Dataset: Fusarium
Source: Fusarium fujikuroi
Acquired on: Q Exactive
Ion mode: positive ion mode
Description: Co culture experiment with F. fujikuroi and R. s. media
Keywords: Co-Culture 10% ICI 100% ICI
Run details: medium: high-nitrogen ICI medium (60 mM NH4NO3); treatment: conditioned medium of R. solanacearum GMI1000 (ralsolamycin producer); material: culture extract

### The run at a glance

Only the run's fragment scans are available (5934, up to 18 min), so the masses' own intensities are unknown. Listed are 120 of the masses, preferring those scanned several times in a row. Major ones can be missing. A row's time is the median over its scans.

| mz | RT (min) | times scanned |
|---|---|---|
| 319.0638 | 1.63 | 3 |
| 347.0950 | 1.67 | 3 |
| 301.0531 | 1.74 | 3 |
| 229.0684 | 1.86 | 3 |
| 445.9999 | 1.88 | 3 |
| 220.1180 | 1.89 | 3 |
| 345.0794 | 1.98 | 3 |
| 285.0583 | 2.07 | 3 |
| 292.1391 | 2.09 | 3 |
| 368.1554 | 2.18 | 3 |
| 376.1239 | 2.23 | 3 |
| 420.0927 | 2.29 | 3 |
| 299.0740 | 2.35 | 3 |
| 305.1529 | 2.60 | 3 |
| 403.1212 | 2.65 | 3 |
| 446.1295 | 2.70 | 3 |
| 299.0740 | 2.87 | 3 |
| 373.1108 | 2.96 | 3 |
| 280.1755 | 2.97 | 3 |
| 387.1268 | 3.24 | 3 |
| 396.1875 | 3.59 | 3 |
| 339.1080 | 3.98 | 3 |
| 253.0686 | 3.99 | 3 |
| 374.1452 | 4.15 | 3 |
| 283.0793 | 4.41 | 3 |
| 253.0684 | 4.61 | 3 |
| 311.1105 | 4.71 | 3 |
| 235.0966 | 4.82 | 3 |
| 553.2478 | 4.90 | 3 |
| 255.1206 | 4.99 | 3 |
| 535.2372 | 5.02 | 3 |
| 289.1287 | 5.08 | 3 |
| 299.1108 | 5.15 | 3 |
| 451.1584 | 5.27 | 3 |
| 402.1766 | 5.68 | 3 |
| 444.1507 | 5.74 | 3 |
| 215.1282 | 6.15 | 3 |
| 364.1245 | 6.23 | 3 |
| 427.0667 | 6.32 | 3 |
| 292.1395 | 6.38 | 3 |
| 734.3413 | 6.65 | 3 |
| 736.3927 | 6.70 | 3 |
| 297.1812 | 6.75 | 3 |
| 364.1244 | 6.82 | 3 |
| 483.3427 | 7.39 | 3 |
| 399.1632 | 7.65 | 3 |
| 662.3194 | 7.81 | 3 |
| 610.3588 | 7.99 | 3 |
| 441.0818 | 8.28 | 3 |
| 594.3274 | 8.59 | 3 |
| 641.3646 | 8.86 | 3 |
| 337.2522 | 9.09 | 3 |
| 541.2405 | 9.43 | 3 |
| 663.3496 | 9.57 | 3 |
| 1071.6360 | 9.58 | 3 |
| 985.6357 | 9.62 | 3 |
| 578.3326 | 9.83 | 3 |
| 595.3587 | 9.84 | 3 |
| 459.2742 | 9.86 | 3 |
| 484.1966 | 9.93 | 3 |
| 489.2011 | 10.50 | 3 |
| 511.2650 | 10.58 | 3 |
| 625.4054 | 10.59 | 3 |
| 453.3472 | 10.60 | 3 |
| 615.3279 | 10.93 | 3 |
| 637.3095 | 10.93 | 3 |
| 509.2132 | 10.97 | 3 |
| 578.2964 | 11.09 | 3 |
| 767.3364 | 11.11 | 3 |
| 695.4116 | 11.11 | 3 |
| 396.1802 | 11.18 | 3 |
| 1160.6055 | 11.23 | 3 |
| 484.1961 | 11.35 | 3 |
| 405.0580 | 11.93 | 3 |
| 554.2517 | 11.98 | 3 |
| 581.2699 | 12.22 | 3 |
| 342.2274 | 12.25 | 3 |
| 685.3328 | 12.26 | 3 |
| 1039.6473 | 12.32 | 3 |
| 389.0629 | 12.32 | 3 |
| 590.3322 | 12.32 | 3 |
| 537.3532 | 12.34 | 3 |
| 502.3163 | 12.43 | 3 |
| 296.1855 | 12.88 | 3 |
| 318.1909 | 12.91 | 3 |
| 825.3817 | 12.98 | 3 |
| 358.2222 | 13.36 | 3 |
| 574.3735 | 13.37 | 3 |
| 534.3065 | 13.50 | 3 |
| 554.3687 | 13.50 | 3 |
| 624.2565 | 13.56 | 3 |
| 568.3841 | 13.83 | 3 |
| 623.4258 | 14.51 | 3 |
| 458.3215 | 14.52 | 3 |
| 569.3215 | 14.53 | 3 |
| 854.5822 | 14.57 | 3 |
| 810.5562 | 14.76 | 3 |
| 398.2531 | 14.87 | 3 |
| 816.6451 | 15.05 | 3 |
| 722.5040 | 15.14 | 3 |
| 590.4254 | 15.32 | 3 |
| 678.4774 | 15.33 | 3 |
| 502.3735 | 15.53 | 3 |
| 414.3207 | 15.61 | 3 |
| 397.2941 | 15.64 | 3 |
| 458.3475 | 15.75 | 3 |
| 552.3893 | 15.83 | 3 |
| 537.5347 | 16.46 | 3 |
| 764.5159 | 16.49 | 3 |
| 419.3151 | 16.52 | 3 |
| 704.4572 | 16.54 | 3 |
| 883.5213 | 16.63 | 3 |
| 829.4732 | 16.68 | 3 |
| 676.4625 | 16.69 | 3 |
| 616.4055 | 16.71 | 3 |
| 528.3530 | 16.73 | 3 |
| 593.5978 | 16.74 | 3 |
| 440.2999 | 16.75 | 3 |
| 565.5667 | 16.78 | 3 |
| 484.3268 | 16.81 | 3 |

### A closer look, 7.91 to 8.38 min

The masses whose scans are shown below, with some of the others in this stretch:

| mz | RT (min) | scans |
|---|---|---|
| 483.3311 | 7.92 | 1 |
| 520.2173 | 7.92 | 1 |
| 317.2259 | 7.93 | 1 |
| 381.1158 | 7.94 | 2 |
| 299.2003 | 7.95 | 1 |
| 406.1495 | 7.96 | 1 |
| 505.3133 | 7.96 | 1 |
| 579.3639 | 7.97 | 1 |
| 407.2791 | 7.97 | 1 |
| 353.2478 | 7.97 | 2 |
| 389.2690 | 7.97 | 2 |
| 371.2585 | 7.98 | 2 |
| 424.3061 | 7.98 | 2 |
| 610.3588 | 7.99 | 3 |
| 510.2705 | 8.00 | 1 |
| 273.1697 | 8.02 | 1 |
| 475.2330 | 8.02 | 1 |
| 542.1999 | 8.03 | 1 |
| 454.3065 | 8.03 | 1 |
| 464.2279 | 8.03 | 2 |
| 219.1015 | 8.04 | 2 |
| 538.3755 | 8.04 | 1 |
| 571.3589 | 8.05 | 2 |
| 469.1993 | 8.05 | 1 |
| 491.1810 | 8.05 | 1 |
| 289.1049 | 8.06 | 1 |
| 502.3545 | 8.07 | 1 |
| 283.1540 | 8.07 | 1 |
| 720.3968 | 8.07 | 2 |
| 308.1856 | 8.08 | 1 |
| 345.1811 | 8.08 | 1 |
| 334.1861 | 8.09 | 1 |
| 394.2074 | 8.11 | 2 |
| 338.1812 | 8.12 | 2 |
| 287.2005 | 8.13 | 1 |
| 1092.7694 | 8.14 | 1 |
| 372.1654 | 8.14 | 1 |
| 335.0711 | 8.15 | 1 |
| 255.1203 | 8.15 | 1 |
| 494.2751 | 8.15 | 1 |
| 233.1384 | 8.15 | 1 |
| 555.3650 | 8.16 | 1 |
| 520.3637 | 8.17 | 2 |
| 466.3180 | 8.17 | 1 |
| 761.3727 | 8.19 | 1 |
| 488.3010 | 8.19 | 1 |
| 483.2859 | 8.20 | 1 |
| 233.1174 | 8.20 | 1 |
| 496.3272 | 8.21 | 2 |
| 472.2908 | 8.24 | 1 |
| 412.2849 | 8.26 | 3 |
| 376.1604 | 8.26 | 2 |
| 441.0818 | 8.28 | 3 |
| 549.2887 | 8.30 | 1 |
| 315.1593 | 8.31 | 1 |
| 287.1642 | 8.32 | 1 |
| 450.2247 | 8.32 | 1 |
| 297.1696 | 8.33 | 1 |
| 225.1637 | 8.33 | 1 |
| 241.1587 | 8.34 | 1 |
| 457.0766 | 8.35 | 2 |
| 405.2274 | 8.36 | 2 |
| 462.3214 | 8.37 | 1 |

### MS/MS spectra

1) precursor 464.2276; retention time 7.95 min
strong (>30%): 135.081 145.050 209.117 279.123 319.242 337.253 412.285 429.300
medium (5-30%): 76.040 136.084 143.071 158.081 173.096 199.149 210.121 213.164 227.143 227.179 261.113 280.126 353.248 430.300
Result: Small ions: 135.081 C9H11O+, 76.040 C2H6NO2+.

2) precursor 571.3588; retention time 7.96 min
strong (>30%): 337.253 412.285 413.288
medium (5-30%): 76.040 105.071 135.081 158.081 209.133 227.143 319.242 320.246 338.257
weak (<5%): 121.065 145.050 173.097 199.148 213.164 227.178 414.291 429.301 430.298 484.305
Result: Tentative composition C29H51N2O9+.

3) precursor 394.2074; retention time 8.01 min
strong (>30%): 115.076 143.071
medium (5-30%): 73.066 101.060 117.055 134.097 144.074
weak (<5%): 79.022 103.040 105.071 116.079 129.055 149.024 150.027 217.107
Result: Tentative composition C17H32NO9+. Confidence 0.64.
Assigned peaks: 217.107 C10H17O5+ | 117.055 C5H9O3+ | 115.076 C6H11O2+ | 101.060 C5H9O2+ | 73.066 C4H9O+

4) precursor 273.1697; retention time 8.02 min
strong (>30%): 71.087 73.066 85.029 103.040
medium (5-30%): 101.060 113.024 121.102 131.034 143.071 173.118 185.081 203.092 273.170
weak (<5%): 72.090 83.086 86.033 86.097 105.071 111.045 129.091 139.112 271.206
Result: Small ions: 173.118 C9H17O3+, 131.034 C5H7O4+, 121.102 C9H13+, 113.024 C5H5O3+, 103.040 C4H7O3+, 101.060 C5H9O2+, 85.029 C4H5O2+.

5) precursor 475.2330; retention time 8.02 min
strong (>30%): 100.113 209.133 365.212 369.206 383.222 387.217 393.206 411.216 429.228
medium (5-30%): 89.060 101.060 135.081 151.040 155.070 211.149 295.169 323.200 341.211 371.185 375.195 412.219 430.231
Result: Ion C26H35O8+, likely [M+H]+ of C26H34O8; structure open. Confidence 0.83.
Assigned peaks: 429.228 C25H33O6+ loss of CH2O2 | 411.216 C25H31O5+ loss of CH2O2 + H2O | 393.206 C25H29O4+ | 387.217 C23H31O5+ loss of C3H4O3 | 383.222 C24H31O4+ loss of C2H4O4 | 365.212 C24H29O3+ | 341.211 C22H29O3+ | 323.200 C22H27O2+ | 295.169 C20H23O2+ | 211.149 C16H19+ | 209.133 C16H17+ | 155.070 C8H11O3+ | 151.040 C8H7O3+ | 135.081 C9H11O+ | 101.060 C5H9O2+ | 89.060 C4H9O2+

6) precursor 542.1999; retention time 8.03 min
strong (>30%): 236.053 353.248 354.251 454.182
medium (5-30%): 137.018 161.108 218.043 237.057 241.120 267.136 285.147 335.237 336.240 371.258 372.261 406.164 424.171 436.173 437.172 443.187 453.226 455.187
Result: Tentative composition C26H33NNaO10+. This ion alone may not settle the call. Confidence 0.73.
Assigned peaks: 436.173 C23H27NNaO6+ | 406.164 C22H25NNaO5+ | 285.147 C16H22NaO3+ | 267.136 C16H20NaO2+ | 236.053 C9H11NNaO5+ | 218.043 C9H9NNaO4+

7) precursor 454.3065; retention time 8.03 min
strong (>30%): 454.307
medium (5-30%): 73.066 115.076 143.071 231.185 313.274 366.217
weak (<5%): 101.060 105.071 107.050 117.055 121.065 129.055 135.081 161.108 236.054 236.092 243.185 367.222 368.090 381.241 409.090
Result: Small ions: 161.108 C10H13N2+, 135.081 C9H11O+, 129.055 C6H9O3+, 121.065 C8H9O+, 117.055 C5H9O3+, 115.076 C6H11O2+, 107.050 C7H7O+, 105.071 C8H9+, 101.060 C5H9O2+. Ranked ion formulas (unconfirmed): C27H40N3O3+, score 0.27.

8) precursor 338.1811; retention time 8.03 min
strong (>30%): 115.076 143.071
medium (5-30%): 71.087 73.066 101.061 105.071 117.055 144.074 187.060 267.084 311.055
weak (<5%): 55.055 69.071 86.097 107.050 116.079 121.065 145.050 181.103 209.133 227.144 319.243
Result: Tentative composition C14H28NO8+. This ion alone may not settle the call. Confidence 0.77.
Assigned peaks: 117.055 C5H9O3+ | 115.076 C6H11O2+ | 105.071 C8H9+ | 101.061 C5H9O2+ | 73.066 C4H9O+ | 71.087 C5H11+ | 69.071 C5H9+

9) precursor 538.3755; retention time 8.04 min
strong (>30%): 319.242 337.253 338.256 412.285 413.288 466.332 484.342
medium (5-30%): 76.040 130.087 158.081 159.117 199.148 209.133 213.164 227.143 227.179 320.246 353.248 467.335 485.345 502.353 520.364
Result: Ion C30H52NO7+, likely [M+H]+ of C30H51NO7; structure open. Confidence 0.87. Likely class: Steroids and steroid derivatives.
Assigned peaks: 520.364 C30H50NO6+ loss of H2O | 502.353 C30H48NO5+ loss of 2 H2O | 484.342 C30H46NO4+ loss of 3 H2O | 466.332 C30H44NO3+ | 412.285 C23H40O6+• | 227.143 C16H19O+ | 213.164 C16H21+ | 209.133 C16H17+ | 199.148 C15H19+ | 159.117 C12H15+ | 158.081 C7H12NO3+ | 130.087 C6H12NO2+ | 76.040 C2H6NO2+

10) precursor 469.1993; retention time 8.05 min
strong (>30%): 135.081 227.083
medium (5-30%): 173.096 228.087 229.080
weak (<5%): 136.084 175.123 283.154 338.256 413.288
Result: Small ions: 135.081 C9H11O+. Ranked ion formulas (unconfirmed): C22H33N2O7S+, score 0.38.

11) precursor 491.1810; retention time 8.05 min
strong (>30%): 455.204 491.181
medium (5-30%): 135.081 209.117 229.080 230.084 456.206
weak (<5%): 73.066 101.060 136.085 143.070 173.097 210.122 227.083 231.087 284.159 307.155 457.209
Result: Small ions: 135.081 C9H11O+, 101.060 C5H9O2+.

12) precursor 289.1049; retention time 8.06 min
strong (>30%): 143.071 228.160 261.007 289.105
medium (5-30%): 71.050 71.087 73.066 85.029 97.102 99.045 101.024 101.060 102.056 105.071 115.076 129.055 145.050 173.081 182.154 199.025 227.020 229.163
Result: Small ions: 129.055 C6H9O3+, 115.076 C6H11O2+, 105.071 C8H9+, 102.056 C4H8NO2+, 101.060 C5H9O2+, 101.024 C4H5O3+, 99.045 C5H7O2+, 97.102 C7H13+, 85.029 C4H5O2+.

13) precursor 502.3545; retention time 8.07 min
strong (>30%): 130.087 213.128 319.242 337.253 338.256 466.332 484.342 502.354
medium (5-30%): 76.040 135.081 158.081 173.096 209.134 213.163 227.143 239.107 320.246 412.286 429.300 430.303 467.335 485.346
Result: Elutes with scan 9, and the two masses fit one molecule, C30H51NO7, as [M+H]+ there and [M+H-2H2O]+ here. Going by this scan only: Small ions: 135.081 C9H11O+, 130.087 C6H12NO2+, 76.040 C2H6NO2+. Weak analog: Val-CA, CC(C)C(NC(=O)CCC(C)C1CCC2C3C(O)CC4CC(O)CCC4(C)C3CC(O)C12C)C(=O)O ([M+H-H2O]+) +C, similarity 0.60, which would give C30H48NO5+.

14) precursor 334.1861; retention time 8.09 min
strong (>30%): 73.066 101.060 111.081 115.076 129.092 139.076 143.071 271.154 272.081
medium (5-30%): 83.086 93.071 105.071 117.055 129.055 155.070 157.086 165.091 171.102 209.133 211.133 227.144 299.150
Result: Tentative composition C15H28NO7+. Confidence 0.72.
Assigned peaks: 299.150 C15H23O6+ loss of H2O + NH3 | 271.154 C14H23O5+ loss of CH5NO2 | 211.133 C12H19O3+ | 171.102 C9H15O3+ | 165.091 C10H13O2+ | 157.086 C8H13O3+ | 155.070 C8H11O3+ | 139.076 C8H11O2+ | 129.092 C7H13O2+ | 129.055 C6H9O3+ | 117.055 C5H9O3+ | 115.076 C6H11O2+ | 111.081 C7H11O+ | 105.071 C8H9+ | 101.060 C5H9O2+ | 93.071 C7H9+ | 83.086 C6H11+ | 73.066 C4H9O+

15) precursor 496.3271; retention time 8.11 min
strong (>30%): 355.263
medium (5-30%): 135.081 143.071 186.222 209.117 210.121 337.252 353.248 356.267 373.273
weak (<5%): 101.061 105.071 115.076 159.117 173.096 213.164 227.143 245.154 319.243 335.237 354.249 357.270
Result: Tentatively CC(=O)C(=O)OC1CCC2(C)C(C1)CC(O)C1C2CC(O)C2(C)C(C(C)CCC(=O)O)CCC12 or a related isomer (C27H42O7, [M+NH4]+). Confidence 0.51. Likely class: Steroids and steroid derivatives.
Ranked candidates for C27H42O7 [M+NH4]+: 0.23 CC(=O)C(=O)OC1CCC2(C)C(C1)CC(O)C1C2CC(O)C2(C)C(C(C)CCC(=O)O)CCC12 | 0.03 COC(=O)CCC(C)C1CCC2C3C(OC=O)CC4CC(O)CCC4(C)C3CC(OC=O)C12C | 0.74 not listed
Assigned peaks: 373.273 C24H37O3+ | 355.263 C24H35O2+ | 354.249 C16H36NO7+ | 353.248 C24H33O2+ | 337.252 C24H33O+ | 335.237 C24H31O+ | 245.154 C16H21O2+ | 209.117 C12H17O3+ | 186.222 C12H28N+ | 135.081 C9H11O+ | 115.076 C6H11O2+ | 105.071 C8H9+

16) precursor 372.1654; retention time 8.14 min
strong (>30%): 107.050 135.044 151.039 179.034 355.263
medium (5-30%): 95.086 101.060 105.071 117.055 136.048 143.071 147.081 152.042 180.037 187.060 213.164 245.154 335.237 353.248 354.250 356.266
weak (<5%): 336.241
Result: Small ions: 117.055 C5H9O3+, 107.050 C7H7O+, 105.071 C8H9+, 101.060 C5H9O2+, 95.086 C7H11+.

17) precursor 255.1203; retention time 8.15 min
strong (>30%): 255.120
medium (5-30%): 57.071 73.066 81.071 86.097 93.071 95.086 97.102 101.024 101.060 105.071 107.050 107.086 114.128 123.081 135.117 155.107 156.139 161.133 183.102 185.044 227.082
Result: Small ions: 105.071 C8H9+, 101.060 C5H9O2+, 101.024 C4H5O3+, 97.102 C7H13+, 95.086 C7H11+, 93.071 C7H9+, 81.071 C6H9+.

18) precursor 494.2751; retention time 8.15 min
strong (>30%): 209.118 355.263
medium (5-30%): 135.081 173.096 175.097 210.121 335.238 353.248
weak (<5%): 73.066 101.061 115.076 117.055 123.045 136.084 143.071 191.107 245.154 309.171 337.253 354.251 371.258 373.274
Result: Tentatively CC(=O)CC(O)COCC(O)COc1ccc(C(C)(C)c2ccc(OCC(O)CO)cc2)cc1 or a related isomer (C26H36O8, [M+NH4]+). Confidence 0.51.
Assigned peaks: 371.258 C24H35O3+ | 355.263 C24H35O2+ | 353.248 C24H33O2+ | 335.238 C24H31O+ | 209.118 C12H17O3+ | 191.107 C12H15O2+ | 175.097 C8H15O4+ | 173.096 C12H13O+ | 135.081 C9H11O+

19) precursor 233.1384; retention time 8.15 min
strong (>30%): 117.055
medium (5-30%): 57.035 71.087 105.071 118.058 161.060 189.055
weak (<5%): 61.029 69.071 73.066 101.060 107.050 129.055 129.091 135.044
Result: Tentative composition C11H21O5+. Confidence 0.77.
Assigned peaks: 129.091 C7H13O2+ | 117.055 C5H9O3+ | 105.071 C8H9+ | 101.060 C5H9O2+ | 71.087 C5H11+ | 57.035 C3H5O+

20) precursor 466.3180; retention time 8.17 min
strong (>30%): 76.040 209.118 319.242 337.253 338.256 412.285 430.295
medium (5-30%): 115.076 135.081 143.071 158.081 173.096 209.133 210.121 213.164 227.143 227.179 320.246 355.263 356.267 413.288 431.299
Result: Formula C26H43NO6, ion [M+H]+. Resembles glycocholic acid (CC(CCC(=O)NCC(=O)O)C1CCC2C3C(O)CC4CC(O)CCC4(C)C3CC(O)C12C) but not peak for peak; possibly an isomer. Could also be glycohyocholic acid (CC(CCC(=O)NCC(=O)O)C1CCC2C3C(O)C(O)C4CC(O)CCC4(C)C3CCC12C).
Assigned peaks: 430.295 C26H40NO4+ loss of 2 H2O | 412.285 C26H38NO3+ loss of 3 H2O | 337.253 C24H33O+ | 319.242 C24H31+ | 227.143 C16H19O+ | 213.164 C16H21+ | 209.133 C16H17+ | 158.081 C7H12NO3+ | 76.040 C2H6NO2+

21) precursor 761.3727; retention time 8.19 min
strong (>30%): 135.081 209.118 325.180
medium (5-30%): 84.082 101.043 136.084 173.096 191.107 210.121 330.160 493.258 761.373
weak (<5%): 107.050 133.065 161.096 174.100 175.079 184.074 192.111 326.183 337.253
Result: Small ions: 135.081 C9H11O+, 84.082 C5H10N+.

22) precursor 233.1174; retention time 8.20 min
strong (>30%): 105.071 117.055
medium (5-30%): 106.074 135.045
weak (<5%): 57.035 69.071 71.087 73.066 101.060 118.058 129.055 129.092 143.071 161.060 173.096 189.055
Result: Ion C14H17O3+, likely [M+H]+ of C14H16O3; structure open. Confidence 0.77.
Assigned peaks: 161.060 C10H9O2+ loss of C4H8O | 135.045 C8H7O2+ loss of C6H10O | 117.055 C5H9O3+ | 105.071 C8H9+ | 101.060 C5H9O2+

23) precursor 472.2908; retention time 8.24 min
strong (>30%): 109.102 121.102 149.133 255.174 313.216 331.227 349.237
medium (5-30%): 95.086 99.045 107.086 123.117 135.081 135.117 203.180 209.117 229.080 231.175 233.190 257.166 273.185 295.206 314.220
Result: Small ions: 149.133 C11H17+, 135.117 C10H15+, 135.081 C9H11O+, 123.117 C9H15+, 121.102 C9H13+, 109.102 C8H13+, 107.086 C8H11+, 99.045 C5H7O2+, 95.086 C7H11+.

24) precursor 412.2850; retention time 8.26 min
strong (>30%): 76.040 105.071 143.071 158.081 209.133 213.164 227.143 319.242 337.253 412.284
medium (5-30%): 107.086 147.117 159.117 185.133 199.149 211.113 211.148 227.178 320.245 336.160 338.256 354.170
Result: The ion is C26H38NO3+. Confidence 0.99. Likely class: Steroids and steroid derivatives. Possibly formed in the source.
Assigned peaks: 412.284 C26H38NO3+ precursor | 337.253 C24H33O+ loss of C2H5NO2 | 319.242 C24H31+ loss of C2H7NO3 | 227.143 C16H19O+ | 213.164 C16H21+ | 211.113 C15H15O+ | 209.133 C16H17+ | 199.149 C15H19+ | 185.133 C14H17+ | 159.117 C12H15+ | 158.081 C7H12NO3+ | 147.117 C11H15+ | 107.086 C8H11+ | 105.071 C8H9+ | 76.040 C2H6NO2+

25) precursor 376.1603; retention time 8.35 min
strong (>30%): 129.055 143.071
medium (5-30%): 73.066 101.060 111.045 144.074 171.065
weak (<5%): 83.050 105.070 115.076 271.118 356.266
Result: Ranked ion formulas (unconfirmed): C16H26NO9+, score 0.78. Top candidate: [M+NH4]+ of C16H22O9. If C16H26NO9+: assigned ions: 171.065 C8H11O4+, 129.055 C6H9O3+, 111.045 C6H7O2+, 101.060 C5H9O2+, 73.066 C4H9O+.

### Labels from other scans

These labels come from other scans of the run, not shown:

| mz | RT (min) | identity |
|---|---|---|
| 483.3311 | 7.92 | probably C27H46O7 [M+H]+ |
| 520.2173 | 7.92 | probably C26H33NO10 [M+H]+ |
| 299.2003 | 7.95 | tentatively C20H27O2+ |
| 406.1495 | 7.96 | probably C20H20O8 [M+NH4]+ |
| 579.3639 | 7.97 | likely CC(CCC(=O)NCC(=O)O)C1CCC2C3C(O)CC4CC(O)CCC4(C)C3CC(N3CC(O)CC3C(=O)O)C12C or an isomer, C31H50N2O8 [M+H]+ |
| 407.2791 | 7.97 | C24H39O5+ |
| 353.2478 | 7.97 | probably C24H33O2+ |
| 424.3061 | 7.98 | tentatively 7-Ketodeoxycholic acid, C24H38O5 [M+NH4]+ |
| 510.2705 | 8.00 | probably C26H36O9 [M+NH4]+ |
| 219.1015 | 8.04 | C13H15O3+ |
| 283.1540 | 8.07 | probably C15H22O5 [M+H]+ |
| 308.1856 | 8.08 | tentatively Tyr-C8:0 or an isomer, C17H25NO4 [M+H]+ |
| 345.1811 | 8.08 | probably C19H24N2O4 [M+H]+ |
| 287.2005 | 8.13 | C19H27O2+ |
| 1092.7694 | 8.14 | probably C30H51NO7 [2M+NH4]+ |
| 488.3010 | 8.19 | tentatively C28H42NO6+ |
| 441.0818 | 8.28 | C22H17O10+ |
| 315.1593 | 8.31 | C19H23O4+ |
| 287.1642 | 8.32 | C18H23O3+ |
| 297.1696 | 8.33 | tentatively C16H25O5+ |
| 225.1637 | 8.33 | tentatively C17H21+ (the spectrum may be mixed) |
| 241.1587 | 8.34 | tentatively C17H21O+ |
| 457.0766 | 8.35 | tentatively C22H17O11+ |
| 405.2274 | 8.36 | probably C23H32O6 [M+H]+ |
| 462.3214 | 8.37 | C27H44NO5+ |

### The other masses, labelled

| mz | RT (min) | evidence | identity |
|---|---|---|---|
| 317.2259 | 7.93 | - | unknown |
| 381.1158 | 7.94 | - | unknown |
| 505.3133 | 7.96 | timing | probably [M+Na]+ of the molecule that gives 483.3311 (C27H46O7) |
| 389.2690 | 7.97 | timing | probably [M+H-H2O]+ of the molecule that gives 424.3061 (tentatively 7-Ketodeoxycholic acid) |
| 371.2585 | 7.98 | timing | probably [M+H-2H2O]+ of the molecule that gives 424.3061 (tentatively 7-Ketodeoxycholic acid) |
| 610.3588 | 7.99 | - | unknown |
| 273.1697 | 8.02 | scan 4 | unknown |
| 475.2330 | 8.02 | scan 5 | probably C26H34O8 [M+H]+ |
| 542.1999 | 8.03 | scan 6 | tentatively C26H33NNaO10+ |
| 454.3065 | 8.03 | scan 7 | unknown |
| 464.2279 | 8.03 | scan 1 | unknown |
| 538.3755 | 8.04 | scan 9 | probably C30H51NO7 [M+H]+ |
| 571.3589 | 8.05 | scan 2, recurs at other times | tentatively C29H51N2O9+ (perhaps background, or a peak's tail) |
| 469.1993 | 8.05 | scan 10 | unknown |
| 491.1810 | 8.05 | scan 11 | unknown |
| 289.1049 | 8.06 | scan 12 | unknown |
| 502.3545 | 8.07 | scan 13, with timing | probably [M+H-2H2O]+ of the molecule that gives 538.3755 (C30H51NO7) |
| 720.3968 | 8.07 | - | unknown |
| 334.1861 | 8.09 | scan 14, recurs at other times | tentatively C15H28NO7+ (perhaps background, or a peak's tail) |
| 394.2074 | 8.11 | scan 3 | tentatively C17H32NO9+ |
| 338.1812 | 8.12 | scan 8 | tentatively C14H28NO8+ |
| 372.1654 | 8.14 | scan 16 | unknown |
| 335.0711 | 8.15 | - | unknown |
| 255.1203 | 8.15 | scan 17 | unknown |
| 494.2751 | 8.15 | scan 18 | tentatively CC(=O)CC(O)COCC(O)COc1ccc(C(C)(C)c2ccc(OCC(O)CO)cc2)cc1 or an isomer, C26H36O8 [M+NH4]+ |
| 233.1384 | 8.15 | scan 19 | tentatively C11H21O5+ |
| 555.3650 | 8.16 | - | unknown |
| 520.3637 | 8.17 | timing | probably [M+H-H2O]+ of the molecule that gives 1092.7694 (C30H51NO7) |
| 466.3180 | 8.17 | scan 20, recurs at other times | tentatively glycocholic acid or an isomer, C26H43NO6 [M+H]+ (perhaps background, or a peak's tail) |
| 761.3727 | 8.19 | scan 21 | unknown |
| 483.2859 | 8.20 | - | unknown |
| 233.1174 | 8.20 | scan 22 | probably C14H16O3 [M+H]+ |
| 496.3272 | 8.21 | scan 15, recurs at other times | tentatively CC(=O)C(=O)OC1CCC2(C)C(C1)CC(O)C1C2CC(O)C2(C)C(C(C)CCC(=O)O)CCC12 or an isomer, C27H42O7 [M+NH4]+ (perhaps background, or a peak's tail) |
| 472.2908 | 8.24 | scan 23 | unknown |
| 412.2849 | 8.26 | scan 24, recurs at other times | C26H38NO3+ (perhaps background, or a peak's tail) |
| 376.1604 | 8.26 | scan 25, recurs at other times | unknown (perhaps background, or a peak's tail) |
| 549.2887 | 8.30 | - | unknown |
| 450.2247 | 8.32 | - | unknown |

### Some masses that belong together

- At 7.92 min, 2 masses probably come from one molecule, C27H46O7: 483.3311 [M+H]+ and 505.3133 [M+Na]+.
- At 7.98 min, 3 masses probably come from one molecule, tentatively 7-Ketodeoxycholic acid (C24H38O5): 424.3061 [M+NH4]+, 389.2690 [M+H-H2O]+ and 371.2585 [M+H-2H2O]+.
- At 8.04 min, 2 masses probably come from one molecule, C30H51NO7: 538.3755 [M+H]+ and 502.3545 [M+H-2H2O]+.
- At 8.14 min, 2 masses probably come from one molecule, C30H51NO7: 1092.7694 [2M+NH4]+ and 520.3637 [M+H-H2O]+.